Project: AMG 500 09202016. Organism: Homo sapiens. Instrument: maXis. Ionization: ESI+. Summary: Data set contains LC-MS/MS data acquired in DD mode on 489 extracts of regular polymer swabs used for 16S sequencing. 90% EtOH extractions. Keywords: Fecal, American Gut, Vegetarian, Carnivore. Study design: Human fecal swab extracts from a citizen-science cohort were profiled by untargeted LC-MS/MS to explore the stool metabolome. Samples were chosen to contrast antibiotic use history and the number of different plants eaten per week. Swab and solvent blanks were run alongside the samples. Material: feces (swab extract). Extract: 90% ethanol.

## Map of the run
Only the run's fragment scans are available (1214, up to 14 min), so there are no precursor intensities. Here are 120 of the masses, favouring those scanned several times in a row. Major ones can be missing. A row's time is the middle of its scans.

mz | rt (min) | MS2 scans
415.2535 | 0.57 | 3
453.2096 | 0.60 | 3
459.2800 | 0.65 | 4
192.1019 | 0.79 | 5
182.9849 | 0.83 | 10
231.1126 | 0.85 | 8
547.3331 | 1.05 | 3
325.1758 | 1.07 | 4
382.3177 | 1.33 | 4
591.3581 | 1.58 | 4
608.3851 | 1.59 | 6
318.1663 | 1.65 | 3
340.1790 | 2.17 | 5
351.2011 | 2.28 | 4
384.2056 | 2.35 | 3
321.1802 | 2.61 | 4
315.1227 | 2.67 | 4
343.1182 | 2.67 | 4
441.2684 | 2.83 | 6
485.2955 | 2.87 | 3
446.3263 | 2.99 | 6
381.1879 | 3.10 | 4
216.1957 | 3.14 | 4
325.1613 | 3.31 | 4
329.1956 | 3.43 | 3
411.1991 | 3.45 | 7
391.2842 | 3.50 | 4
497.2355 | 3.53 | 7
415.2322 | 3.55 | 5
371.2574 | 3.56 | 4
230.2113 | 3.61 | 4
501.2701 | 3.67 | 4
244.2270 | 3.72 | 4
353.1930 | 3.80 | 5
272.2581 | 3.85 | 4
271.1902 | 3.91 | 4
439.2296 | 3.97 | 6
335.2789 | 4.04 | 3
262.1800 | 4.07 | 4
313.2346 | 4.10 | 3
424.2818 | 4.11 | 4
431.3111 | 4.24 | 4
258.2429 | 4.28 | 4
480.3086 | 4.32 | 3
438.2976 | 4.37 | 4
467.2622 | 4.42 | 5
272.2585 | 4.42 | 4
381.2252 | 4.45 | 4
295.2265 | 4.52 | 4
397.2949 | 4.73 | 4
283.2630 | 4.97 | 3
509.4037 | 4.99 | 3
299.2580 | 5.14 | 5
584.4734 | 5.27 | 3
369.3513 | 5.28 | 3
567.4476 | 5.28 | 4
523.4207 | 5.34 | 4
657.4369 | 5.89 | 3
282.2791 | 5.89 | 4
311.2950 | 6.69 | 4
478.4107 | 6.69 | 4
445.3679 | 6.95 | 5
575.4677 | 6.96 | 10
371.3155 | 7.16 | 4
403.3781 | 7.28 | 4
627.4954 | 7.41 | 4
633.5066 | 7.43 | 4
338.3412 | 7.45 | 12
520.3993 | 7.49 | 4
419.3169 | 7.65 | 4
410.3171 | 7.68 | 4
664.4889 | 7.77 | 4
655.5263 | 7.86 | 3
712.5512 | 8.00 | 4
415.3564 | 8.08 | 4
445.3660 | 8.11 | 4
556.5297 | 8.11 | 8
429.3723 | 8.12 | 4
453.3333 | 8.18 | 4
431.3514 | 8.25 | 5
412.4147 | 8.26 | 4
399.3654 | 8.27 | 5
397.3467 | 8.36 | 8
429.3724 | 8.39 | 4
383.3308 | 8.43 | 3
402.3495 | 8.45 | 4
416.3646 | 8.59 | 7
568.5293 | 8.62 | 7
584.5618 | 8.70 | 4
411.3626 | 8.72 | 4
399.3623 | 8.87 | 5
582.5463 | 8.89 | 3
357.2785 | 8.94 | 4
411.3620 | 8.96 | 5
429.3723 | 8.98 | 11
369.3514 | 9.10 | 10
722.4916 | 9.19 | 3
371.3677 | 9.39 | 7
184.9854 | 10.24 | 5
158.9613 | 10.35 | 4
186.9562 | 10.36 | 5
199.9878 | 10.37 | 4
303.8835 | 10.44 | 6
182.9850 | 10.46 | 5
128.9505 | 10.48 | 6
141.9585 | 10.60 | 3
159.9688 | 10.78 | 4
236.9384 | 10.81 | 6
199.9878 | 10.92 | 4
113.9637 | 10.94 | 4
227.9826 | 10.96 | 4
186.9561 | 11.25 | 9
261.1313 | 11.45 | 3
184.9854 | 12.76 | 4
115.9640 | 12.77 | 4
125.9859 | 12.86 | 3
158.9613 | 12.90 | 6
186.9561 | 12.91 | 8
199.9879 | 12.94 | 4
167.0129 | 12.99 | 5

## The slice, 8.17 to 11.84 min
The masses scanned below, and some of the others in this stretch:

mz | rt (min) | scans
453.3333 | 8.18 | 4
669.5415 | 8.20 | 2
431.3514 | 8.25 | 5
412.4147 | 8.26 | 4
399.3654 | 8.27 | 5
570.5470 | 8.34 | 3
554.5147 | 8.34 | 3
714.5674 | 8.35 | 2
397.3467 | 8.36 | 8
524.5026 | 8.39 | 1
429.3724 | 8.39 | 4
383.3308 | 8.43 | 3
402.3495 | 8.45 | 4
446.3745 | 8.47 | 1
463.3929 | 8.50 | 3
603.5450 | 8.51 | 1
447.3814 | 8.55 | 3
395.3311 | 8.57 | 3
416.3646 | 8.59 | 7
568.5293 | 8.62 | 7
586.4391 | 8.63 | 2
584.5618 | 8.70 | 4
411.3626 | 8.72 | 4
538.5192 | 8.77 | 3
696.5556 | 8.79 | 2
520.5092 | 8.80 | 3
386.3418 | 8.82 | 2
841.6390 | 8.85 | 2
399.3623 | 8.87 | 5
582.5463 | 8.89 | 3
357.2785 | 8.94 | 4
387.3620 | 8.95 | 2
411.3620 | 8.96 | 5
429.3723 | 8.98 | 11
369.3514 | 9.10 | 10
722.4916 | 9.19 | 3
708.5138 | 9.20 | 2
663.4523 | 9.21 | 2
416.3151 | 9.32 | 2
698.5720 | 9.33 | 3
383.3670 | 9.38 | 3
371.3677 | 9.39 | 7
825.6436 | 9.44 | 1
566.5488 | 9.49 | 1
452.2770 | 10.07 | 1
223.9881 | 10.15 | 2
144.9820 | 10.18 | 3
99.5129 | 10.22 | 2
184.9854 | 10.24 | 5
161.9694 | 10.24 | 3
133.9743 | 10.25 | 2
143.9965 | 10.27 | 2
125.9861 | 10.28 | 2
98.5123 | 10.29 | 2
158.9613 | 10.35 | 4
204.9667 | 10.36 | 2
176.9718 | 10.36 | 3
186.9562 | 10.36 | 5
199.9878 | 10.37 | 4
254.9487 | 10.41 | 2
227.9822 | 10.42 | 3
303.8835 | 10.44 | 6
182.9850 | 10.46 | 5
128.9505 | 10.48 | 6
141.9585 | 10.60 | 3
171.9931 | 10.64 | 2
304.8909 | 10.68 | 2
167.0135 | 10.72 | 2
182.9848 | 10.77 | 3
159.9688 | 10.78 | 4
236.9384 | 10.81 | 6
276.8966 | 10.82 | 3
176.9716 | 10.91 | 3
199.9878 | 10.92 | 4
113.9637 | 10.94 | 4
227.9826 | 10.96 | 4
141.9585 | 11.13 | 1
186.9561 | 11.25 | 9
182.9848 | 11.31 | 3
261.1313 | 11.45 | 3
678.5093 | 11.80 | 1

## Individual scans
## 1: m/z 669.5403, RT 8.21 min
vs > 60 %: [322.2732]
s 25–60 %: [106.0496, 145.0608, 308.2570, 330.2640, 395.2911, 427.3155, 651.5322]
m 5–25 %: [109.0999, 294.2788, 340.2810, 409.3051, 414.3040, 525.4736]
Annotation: Tentative composition C38H73N2O7+.
Chance of each structure for C38H72N2O7 [M+H]+: 10% CCCCCCCCCCCCCCC(=O)OC(CCCCCCCCC)CCCCCCCC(=O)NCC(=O)NC(CO)C(=O)O | 5% CCCCCCCCCCCCCCCC(=O)OC(CCCCCCCC)CCCCCCCC(=O)NCC(=O)NC(CO)C(=O)O | 4% CC(C)CCCCCCCCCCCC(=O)OC(CCCCCCCCCCCC(C)C)CC(=O)NCCC(=O)NC(CO)C(=O)O | 4% CC(C)CCCCCCCCCCCC(=O)OC(CCCCCCCCCCCC(C)C)CC(=O)NC(C)C(=O)NC(CO)C(=O)O | 77% something else
Peaks: 106.0496 = C3H8NO3+ | 145.0608 = C5H9N2O3+ | 294.2788 = C19H36NO+ | 308.2570 = C19H34NO2+ | 322.2732 = C20H36NO2+ | 330.2640 = C18H36NO4+ | 395.2911 = C22H39N2O4+ | 409.3051 = C23H41N2O4+ | 427.3155 = C23H43N2O5+ | 651.5322 = C38H71N2O6+ (H2O lost)

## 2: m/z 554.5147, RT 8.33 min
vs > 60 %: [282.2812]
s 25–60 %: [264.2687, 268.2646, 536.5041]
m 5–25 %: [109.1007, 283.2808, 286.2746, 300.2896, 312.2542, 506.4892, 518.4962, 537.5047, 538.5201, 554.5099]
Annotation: Tentative composition C34H68NO4+. A better scan would help confirm this.

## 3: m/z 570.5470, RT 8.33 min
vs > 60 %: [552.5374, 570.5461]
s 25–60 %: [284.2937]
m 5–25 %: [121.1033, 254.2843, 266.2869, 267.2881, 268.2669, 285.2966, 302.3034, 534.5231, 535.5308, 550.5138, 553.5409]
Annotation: Composition C35H72NO4+; not identified further. A better scan would help confirm this.

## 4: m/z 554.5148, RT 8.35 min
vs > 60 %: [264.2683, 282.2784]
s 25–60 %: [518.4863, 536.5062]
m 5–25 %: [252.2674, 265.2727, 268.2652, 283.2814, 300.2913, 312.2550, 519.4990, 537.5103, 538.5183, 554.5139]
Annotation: Likely formula C34H67NO4 ([M+H]+, ion C34H68NO4+).
Peaks: 252.2674 = C17H34N+ | 264.2683 = C18H34N+ | 282.2784 = C18H36NO+ | 554.5139 = C34H68NO4+ (precursor)

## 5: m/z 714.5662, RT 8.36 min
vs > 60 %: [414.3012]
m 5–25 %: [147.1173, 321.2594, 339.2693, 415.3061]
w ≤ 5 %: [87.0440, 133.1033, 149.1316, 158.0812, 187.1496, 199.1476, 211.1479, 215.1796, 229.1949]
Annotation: Likely formula C44H75NO6 ([M+H]+, ion C44H76NO6+). Class: Steroids and steroid derivatives.
Chance of each structure for C44H75NO6 [M+H]+: 10% CCCCCCCCC=CCCCCCCCC(=O)OC1CCC2(C)C(CCC3C2CC(O)C2(C)C(C(C)CCC(=O)NCC(=O)O)CCC32)C1 (in silico) | 3% CCCCCCCCC=CCCCCCCCC(=O)OC1CC2C(CCC3CC(O)CCC32C)C2CCC(C(C)CCC(=O)NCC(=O)O)C12C (in silico) | 87% something else
Peaks: 147.1173 = C11H15+ | 158.0812 = C7H12NO3+ | 199.1476 = C15H19+ | 211.1479 = C16H19+ | 339.2693 = C24H35O+ | 414.3012 = C26H40NO3+

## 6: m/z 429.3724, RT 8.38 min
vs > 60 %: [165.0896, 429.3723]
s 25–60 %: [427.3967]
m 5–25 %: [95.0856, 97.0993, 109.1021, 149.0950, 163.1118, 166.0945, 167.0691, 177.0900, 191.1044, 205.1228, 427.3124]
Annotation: Composition C29H49O2+; not identified further.

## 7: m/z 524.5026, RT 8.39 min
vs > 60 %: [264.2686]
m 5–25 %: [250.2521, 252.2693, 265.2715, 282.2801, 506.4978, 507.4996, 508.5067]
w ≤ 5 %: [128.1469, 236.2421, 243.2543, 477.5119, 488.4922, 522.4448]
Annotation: Lipid: Cer 18:1;O2/15:0 (C33H65NO3, [M+H]+).
Peaks: 250.2521 = C17H32N+ | 252.2693 = C17H34N+ | 264.2686 = C18H34N+ | 282.2801 = C18H36NO+

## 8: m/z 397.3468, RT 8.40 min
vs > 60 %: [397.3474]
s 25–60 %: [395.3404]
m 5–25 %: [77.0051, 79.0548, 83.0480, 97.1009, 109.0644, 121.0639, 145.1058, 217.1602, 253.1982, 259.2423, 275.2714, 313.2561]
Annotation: Composition C28H45O+; not identified further. A better scan would help confirm this.

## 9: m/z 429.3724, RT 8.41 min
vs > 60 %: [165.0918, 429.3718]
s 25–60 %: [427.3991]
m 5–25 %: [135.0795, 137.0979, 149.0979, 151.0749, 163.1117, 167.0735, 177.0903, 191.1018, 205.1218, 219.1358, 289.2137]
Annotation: Composition C29H49O2+; not identified further.

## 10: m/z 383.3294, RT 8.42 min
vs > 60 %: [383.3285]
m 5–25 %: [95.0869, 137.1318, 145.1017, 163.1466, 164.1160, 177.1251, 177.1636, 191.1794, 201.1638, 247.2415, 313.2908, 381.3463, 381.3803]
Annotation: Tentative composition C27H43O+.

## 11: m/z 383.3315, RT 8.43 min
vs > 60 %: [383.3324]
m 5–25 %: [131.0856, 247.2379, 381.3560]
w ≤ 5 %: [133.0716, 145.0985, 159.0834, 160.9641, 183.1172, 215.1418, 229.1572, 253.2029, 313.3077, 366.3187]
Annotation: Tentative composition C27H43O+. A better scan would help confirm this.

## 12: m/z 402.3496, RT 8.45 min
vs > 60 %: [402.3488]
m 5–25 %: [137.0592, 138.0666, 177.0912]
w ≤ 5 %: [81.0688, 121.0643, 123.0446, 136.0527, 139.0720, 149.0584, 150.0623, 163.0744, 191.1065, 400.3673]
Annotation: Small ions: 123.0446 C7H7O2+.

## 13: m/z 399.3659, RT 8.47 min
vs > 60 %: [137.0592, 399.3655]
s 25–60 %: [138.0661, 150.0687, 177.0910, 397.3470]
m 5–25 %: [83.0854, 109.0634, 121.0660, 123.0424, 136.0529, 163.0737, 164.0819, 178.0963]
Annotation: Small ions: 83.0854 C6H11+.

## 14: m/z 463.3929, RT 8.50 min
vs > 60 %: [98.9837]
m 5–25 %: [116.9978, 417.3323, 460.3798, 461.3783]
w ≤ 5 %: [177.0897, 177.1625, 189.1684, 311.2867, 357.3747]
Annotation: Tentative composition C26H56O4P+. A better scan would help confirm this.
Peaks: 98.9837 = H4O4P+

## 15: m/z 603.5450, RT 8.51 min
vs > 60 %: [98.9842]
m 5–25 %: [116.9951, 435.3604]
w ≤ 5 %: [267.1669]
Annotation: Likely formula C36H75O4P ([M+H]+, ion C36H76O4P+). Class: Organic phosphoric acids and derivatives.
Chance of each structure for C36H75O4P [M+H]+: 45% tridodecyl phosphate, CCCCCCCCCCCCOP(=O)(OCCCCCCCCCCCC)OCCCCCCCCCCCC | 6% tris(2-butyloctyl) phosphate, CCCCCCC(CCCC)COP(=O)(OCC(CCCC)CCCCCC)OCC(CCCC)CCCCCC | 6% tris(10-methylundecyl) phosphate, CC(C)CCCCCCCCCOP(=O)(OCCCCCCCCCC(C)C)OCCCCCCCCCC(C)C | 5% tris(2,6,8-trimethylnonyl) phosphate, CC(C)CC(C)CCCC(C)COP(=O)(OCC(C)CCCC(C)CC(C)C)OCC(C)CCCC(C)CC(C)C | 38% something else
Peaks: 98.9842 = H4O4P+ | 435.3604 = C24H52O4P+ (C12H24 lost)

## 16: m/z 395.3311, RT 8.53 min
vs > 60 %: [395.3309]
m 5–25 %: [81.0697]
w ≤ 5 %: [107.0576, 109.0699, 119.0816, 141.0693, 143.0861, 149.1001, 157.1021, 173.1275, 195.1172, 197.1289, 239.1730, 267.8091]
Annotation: Tentative composition C28H43O+. A better scan would help confirm this.

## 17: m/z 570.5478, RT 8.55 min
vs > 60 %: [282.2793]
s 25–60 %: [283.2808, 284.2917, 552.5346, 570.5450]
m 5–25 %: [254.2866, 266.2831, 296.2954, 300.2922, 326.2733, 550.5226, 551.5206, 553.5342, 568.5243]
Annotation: Composition C35H72NO4+; not identified further. A better scan would help confirm this.

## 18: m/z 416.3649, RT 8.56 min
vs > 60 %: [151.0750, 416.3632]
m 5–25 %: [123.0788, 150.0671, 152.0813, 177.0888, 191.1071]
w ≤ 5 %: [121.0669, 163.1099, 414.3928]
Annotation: Formula candidates: C24H51NO2P+, score 0.13.

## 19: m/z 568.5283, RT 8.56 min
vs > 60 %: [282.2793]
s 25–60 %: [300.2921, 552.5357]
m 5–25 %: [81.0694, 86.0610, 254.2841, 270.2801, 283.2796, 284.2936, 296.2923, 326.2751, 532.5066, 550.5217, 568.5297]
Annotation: Likely formula C35H69NO4 ([M+H]+, ion C35H70NO4+).
Peaks: 81.0694 = C6H9+ | 254.2841 = C17H36N+ | 270.2801 = C17H36NO+ | 282.2793 = C18H36NO+ | 284.2936 = C18H38NO+ | 532.5066 = C35H66NO2+ (2 H2O lost) | 568.5297 = C35H70NO4+ (precursor)

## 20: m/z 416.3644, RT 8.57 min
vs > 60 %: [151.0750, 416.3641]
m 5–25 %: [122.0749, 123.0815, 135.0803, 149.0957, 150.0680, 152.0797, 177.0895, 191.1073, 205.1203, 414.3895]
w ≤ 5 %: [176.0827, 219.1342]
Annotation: Formula candidates: C24H51NO2P+, score 0.12. Small ions: 135.0803 C9H11O+.

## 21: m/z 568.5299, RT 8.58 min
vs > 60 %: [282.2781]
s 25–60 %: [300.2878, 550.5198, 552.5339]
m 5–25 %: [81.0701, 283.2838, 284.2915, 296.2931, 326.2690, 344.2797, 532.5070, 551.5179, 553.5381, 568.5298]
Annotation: Likely formula C35H69NO4 ([M+H]+, ion C35H70NO4+).
Peaks: 81.0701 = C6H9+ | 282.2781 = C18H36NO+ | 296.2931 = C19H38NO+ | 300.2878 = C18H38NO2+ | 326.2690 = C19H36NO3+ | 344.2797 = C19H38NO4+ | 532.5070 = C35H66NO2+ (2 H2O lost) | 550.5198 = C35H68NO3+ (H2O lost) | 568.5298 = C35H70NO4+ (precursor)

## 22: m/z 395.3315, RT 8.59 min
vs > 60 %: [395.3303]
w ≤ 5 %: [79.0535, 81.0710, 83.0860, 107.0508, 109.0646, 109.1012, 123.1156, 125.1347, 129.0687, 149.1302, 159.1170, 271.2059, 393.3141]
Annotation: Tentative composition C28H43O+. A better scan would help confirm this.

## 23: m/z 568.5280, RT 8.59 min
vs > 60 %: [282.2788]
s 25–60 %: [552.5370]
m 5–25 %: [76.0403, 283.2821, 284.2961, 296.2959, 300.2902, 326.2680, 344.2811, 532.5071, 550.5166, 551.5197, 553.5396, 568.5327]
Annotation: Likely formula C35H69NO4 ([M+H]+, ion C35H70NO4+).
Peaks: 282.2788 = C18H36NO+ | 296.2959 = C19H38NO+ | 300.2902 = C18H38NO2+ | 326.2680 = C19H36NO3+ | 532.5071 = C35H66NO2+ (2 H2O lost) | 550.5166 = C35H68NO3+ (H2O lost) | 568.5327 = C35H70NO4+ (precursor)

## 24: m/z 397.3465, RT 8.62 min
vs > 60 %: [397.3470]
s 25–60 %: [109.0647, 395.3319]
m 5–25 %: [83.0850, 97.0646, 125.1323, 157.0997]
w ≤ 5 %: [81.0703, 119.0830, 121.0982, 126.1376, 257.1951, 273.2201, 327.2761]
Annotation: Likely formula C28H44O ([M+H]+, ion C28H45O+). Class: Steroids and steroid derivatives.
Chance of each structure for C28H44O [M+H]+: 45% CC(C)C(C)C=CC(C)C1CCC2C3CCC4=CC(=O)CCC4(C)C3CCC12C | 7% CCC(C=CCC1CCC2C3CCC4=CC(=O)CCC4(C)C3CCC12C)C(C)C | 5% C=CC(C)CCCC(C)C1CCC2C3CCC4=CC(=O)CCC4(C)C3CCC12C | 43% something else
Peaks: 81.0703 = C6H9+ | 83.0850 = C6H11+ | 97.0646 = C6H9O+ | 109.0647 = C7H9O+ | 125.1323 = C9H17+ | 273.2201 = C19H29O+ (C9H16 lost) | 397.3470 = C28H45O+ (precursor)

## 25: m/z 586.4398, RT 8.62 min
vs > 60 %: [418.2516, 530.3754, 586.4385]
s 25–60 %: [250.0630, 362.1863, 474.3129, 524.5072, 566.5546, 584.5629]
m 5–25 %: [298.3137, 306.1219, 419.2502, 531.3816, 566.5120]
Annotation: Likely formula C36H60NO3P ([M+H]+, ion C36H61NO3P+).
Peaks: 250.0630 = C12H13NO3P+ | 362.1863 = C20H29NO3P+ | 418.2516 = C24H37NO3P+ (C12H24 lost) | 474.3129 = C28H45NO3P+ (C8H16 lost) | 530.3754 = C32H53NO3P+ (C4H8 lost) | 586.4385 = C36H61NO3P+ (precursor)

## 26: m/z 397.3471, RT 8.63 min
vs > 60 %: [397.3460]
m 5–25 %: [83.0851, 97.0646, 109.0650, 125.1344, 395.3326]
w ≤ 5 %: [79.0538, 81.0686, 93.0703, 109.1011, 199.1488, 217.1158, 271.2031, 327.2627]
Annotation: Likely formula C28H44O ([M+H]+, ion C28H45O+). Class: Steroids and steroid derivatives. A better scan would help confirm this.
Chance of each structure for C28H44O [M+H]+: 41% CC(C)C(C)C=CC(C)C1CCC2C3CCC4=CC(=O)CCC4(C)C3CCC12C | 6% CCC(C=CCC1CCC2C3CCC4=CC(=O)CCC4(C)C3CCC12C)C(C)C | 3% CC(C)=CCCC(C)(C)C1CCC2C3CCC4=CC(=O)CCC4(C)C3CCC21C | 50% something else
Peaks: 79.0538 = C6H7+ | 83.0851 = C6H11+ | 93.0703 = C7H9+ | 97.0646 = C6H9O+ | 109.0650 = C7H9O+ | 109.1011 = C8H13+ | 199.1488 = C15H19+ (C13H26O lost) | 397.3460 = C28H45O+ (precursor)

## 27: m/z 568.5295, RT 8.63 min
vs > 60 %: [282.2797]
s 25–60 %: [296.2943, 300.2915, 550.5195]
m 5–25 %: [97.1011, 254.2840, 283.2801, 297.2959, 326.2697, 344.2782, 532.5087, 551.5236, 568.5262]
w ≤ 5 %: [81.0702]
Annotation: Likely formula C35H69NO4 ([M+H]+, ion C35H70NO4+).
Peaks: 81.0702 = C6H9+ | 97.1011 = C7H13+ | 254.2840 = C17H36N+ | 282.2797 = C18H36NO+ | 296.2943 = C19H38NO+ | 326.2697 = C19H36NO3+ | 344.2782 = C19H38NO4+ | 532.5087 = C35H66NO2+ (2 H2O lost) | 550.5195 = C35H68NO3+ (H2O lost) | 568.5262 = C35H70NO4+ (precursor)

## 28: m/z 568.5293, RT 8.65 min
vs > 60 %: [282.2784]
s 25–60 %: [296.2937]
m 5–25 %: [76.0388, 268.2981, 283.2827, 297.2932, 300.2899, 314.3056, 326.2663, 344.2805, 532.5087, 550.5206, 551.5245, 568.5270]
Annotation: Likely formula C35H69NO4 ([M+H]+, ion C35H70NO4+).
Peaks: 76.0388 = C2H6NO2+ | 268.2981 = C18H38N+ | 282.2784 = C18H36NO+ | 296.2937 = C19H38NO+ | 300.2899 = C18H38NO2+ | 314.3056 = C19H40NO2+ | 344.2805 = C19H38NO4+ | 532.5087 = C35H66NO2+ (2 H2O lost) | 550.5206 = C35H68NO3+ (H2O lost) | 568.5270 = C35H70NO4+ (precursor)

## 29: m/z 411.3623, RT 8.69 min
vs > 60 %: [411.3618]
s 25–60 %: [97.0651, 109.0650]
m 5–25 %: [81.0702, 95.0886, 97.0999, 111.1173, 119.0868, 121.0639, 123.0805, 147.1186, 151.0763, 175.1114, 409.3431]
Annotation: Tentative composition C29H47O+. A better scan would help confirm this.
Chance of each structure for C29H46O [M+H]+: 5% Stigmasta-4,22-dien-3-one, CCC(C=CC(C)C1CCC2C3CCC4=CC(=O)CCC4(C)C3CCC12C)C(C)C | 4% C=C(CCC(C)C1CCC2C3CCC4=CC(=O)CCC4(C)C3CCC12C)C(C)(C)C | 3% CC(C)=C(C)CCC(C)C1CCC2C3C(C)CC4=CC(=O)CCC4(C)C3CCC12C | 88% something else
Peaks: 81.0702 = C6H9+ | 97.0651 = C6H9O+ | 109.0650 = C7H9O+ | 111.1173 = C8H15+ | 121.0639 = C8H9O+ | 123.0805 = C8H11O+ | 175.1114 = C12H15O+ | 411.3618 = C29H47O+ (precursor)

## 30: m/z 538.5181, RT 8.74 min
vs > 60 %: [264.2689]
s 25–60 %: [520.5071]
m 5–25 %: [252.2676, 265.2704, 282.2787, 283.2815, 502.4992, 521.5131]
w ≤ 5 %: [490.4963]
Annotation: The fragments point to ceramide: Cer 18:1;O2/16:0, C34H67NO3, [M+H]+.
Peaks: 252.2676 = C17H34N+ | 264.2689 = C18H34N+ | 282.2787 = C18H36NO+ | 502.4992 = C34H64NO+ (2 H2O lost) | 520.5071 = C34H66NO2+ (H2O lost)

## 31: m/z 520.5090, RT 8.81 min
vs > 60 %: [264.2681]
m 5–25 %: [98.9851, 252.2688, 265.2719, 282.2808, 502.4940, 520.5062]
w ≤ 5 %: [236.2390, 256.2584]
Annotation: Elutes with scan 30, and together they fit one molecule, C34H67NO3, as [M+H]+ there and [M+H-H2O]+ here. That would make the ion C34H66NO2+.
Peaks: 252.2688 = C17H34N+ | 264.2681 = C18H34N+ | 520.5062 = C34H66NO2+ (precursor)

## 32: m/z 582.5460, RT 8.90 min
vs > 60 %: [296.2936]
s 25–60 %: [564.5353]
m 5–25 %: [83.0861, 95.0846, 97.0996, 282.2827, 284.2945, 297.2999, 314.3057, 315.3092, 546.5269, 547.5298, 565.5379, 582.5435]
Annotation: Likely the lipid Cer 36:1;O3 (C36H71NO4, [M+H]+). A better scan would help confirm this.
Peaks: 83.0861 = C6H11+ | 95.0846 = C7H11+ | 284.2945 = C18H38NO+ | 296.2936 = C19H38NO+ | 314.3057 = C19H40NO2+ | 564.5353 = C36H70NO3+ (H2O lost) | 582.5435 = C36H72NO4+ (precursor)

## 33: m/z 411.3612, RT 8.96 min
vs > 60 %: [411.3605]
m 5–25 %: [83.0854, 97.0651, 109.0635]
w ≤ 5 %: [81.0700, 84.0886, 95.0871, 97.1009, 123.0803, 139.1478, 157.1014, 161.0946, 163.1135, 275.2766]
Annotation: Likely formula C29H46O ([M+H]+, ion C29H47O+). Class: Steroids and steroid derivatives.
Chance of each structure for C29H46O [M+H]+: 49% Stigmasta-4,22-dien-3-one, CCC(C=CC(C)C1CCC2C3CCC4=CC(=O)CCC4(C)C3CCC12C)C(C)C | 4% C=C(C)C(C)(C)CCC(C)C1CCC2C3CCC4=CC(=O)CCC4(C)C3CCC12C | 4% CCC(=CCC(C)C)C(C)C1CCC2C3CCC4=CC(=O)CCC4(C)C3CCC12C | 43% something else
Peaks: 81.0700 = C6H9+ | 83.0854 = C6H11+ | 97.0651 = C6H9O+ | 97.1009 = C7H13+ | 123.0803 = C8H11O+ | 139.1478 = C10H19+ | 157.1014 = C12H13+ | 411.3605 = C29H47O+ (precursor)

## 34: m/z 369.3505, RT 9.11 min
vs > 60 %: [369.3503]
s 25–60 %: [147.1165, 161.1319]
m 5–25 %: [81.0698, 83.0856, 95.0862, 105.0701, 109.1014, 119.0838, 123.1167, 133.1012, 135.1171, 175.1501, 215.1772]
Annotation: Composition C27H45+; not identified further. Class: Steroids and steroid derivatives.
Peaks: 81.0698 = C6H9+ | 83.0856 = C6H11+ | 95.0862 = C7H11+ | 105.0701 = C8H9+ | 109.1014 = C8H13+ | 123.1167 = C9H15+ | 133.1012 = C10H13+ | 135.1171 = C10H15+ | 147.1165 = C11H15+ | 161.1319 = C12H17+ | 369.3503 = C27H45+ (precursor)

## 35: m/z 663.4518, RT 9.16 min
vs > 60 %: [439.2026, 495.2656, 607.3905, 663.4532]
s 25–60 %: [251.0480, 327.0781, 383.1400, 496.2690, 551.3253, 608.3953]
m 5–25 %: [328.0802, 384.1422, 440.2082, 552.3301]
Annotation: [M+H]+, C42H63O4P, CC(C)(C)c1ccc(OP(=O)(Oc2ccc(C(C)(C)C)cc2C(C)(C)C)Oc2ccc(C(C)(C)C)cc2C(C)(C)C)c(C(C)(C)C)c1, Tris(2,4-di-tert-butylphenyl)phosphate [level 2] Regioisomers cannot be ruled out by MS2. Compound class: Organic phosphoric acids and derivatives.
Peaks: 327.0781 = C18H16O4P+ | 383.1400 = C22H24O4P+ | 439.2026 = C26H32O4P+ | 495.2656 = C30H40O4P+ (C12H24 lost) | 551.3253 = C34H48O4P+ (C8H16 lost) | 607.3905 = C38H56O4P+ (C4H8 lost) | 663.4532 = C42H64O4P+ (precursor)

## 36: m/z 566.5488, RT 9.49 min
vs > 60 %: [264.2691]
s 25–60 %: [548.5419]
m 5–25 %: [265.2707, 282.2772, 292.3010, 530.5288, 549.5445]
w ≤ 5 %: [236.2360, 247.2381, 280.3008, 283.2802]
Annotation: Level 3: Cer 18:1;O2/18:0 | C36H71NO3 | [M+H]+.
Peaks: 236.2360 = C16H30N+ | 264.2691 = C18H34N+ | 530.5288 = C36H68NO+ (2 H2O lost) | 548.5419 = C36H70NO2+ (H2O lost)

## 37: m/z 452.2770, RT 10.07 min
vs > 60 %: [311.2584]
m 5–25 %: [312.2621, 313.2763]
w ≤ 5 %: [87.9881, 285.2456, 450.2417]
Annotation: Fragments are those of a lysophosphatidylethanolamine. Mass fits LPE 16:1, C21H42NO7P, as [M+H]+. The chain is known only by its carbons and double bonds.
Peaks: 311.2584 = C19H35O3+ (C2H8NO4P lost)

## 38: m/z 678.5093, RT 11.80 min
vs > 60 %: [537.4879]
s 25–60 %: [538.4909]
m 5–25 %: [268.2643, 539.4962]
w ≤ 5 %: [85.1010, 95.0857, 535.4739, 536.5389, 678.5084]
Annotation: PE 31:0, C36H72NO8P, [M+H]+; phosphatidylethanolamine by its class-specific fragments. Only the total of carbons and double bonds is known.
Peaks: 268.2643 = C17H34NO+ | 536.5389 = C35H70NO2+ (CH3O6P lost) | 537.4879 = C34H65O4+ (C2H8NO4P lost) | 678.5084 = C36H73NO8P+ (precursor)

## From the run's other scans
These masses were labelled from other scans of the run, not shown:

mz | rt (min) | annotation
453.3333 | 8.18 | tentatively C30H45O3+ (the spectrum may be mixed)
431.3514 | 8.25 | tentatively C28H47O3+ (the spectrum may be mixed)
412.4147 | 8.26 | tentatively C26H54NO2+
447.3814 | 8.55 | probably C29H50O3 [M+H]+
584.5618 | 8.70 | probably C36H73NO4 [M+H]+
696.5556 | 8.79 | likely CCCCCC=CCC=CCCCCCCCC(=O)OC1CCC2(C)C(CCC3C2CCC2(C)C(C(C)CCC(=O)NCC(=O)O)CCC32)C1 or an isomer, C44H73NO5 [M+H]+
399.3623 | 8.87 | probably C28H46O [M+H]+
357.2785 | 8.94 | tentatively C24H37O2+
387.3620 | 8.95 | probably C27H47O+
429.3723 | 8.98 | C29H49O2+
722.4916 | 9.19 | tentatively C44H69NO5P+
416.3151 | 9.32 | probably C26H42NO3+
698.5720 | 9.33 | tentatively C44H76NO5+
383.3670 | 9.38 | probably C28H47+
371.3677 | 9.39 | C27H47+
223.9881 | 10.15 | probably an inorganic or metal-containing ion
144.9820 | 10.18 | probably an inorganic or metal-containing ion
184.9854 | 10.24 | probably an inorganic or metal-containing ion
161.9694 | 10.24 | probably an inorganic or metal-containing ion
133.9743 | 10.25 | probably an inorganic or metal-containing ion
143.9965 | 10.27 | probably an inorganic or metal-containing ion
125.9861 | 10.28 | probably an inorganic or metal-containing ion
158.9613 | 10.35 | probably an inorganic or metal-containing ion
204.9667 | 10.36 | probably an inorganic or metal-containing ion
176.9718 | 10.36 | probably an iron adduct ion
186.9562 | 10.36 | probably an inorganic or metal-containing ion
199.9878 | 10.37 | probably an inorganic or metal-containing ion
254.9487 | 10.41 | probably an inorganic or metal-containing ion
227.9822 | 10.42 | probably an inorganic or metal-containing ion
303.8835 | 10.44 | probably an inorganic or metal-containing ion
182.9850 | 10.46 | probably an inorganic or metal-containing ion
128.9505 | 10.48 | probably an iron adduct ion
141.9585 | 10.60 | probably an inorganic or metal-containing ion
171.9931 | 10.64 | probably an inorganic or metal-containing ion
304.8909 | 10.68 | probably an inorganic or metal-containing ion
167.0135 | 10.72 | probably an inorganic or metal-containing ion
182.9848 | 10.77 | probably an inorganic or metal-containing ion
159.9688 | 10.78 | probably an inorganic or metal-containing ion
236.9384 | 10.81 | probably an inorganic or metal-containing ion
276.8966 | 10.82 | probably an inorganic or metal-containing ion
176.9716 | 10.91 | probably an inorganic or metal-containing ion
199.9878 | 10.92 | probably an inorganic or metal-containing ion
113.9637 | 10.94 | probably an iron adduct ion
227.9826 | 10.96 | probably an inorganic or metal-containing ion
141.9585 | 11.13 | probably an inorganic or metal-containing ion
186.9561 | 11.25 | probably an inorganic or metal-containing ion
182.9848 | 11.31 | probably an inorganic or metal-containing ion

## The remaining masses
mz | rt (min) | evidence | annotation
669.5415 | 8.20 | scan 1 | tentatively C38H73N2O7+
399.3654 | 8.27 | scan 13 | unknown
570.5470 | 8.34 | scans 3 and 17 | probably C35H72NO4+
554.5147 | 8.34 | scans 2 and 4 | probably C34H67NO4 [M+H]+
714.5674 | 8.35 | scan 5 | probably C44H75NO6 [M+H]+
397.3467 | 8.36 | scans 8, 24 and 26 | probably C28H44O [M+H]+
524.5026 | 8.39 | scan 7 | Cer 18:1;O2/15:0, C33H65NO3 [M+H]+
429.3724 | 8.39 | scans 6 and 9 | probably C29H49O2+
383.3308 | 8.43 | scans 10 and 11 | tentatively C27H43O+
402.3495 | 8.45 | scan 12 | unknown
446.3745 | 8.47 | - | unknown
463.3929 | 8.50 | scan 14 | tentatively C26H56O4P+
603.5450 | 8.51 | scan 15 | probably C36H75O4P [M+H]+
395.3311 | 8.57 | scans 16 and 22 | tentatively C28H43O+
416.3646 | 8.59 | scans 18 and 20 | unknown
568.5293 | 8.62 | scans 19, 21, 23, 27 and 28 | probably C35H69NO4 [M+H]+
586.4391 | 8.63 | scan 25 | probably C36H60NO3P [M+H]+
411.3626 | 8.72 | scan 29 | tentatively C29H47O+
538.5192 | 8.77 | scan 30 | Cer 18:1;O2/16:0, C34H67NO3 [M+H]+
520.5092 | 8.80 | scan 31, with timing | probably [M+H-H2O]+ of the molecule that gives 538.5192 (Cer 18:1;O2/16:0)
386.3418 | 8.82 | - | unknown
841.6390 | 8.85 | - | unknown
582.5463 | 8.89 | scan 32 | likely Cer 36:1;O3, C36H71NO4 [M+H]+
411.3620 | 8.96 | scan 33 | probably C29H46O [M+H]+
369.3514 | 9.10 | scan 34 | C27H45+
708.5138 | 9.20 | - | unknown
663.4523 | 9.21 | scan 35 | putatively Tris(2,4-di-tert-butylphenyl)phosphate, C42H63O4P [M+H]+, usually a lab contaminant
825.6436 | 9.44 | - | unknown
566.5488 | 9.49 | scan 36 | Cer 18:1;O2/18:0, C36H71NO3 [M+H]+
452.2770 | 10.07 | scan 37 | LPE 16:1, C21H42NO7P [M+H]+
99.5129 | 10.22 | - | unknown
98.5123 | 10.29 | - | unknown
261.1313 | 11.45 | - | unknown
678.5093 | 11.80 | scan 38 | PE 31:0, C36H72NO8P [M+H]+

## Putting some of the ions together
- At 8.77 min, 2 masses probably come from one molecule, Cer 18:1;O2/16:0 (C34H67NO3): 538.5192 [M+H]+ and 520.5092 [M+H-H2O]+.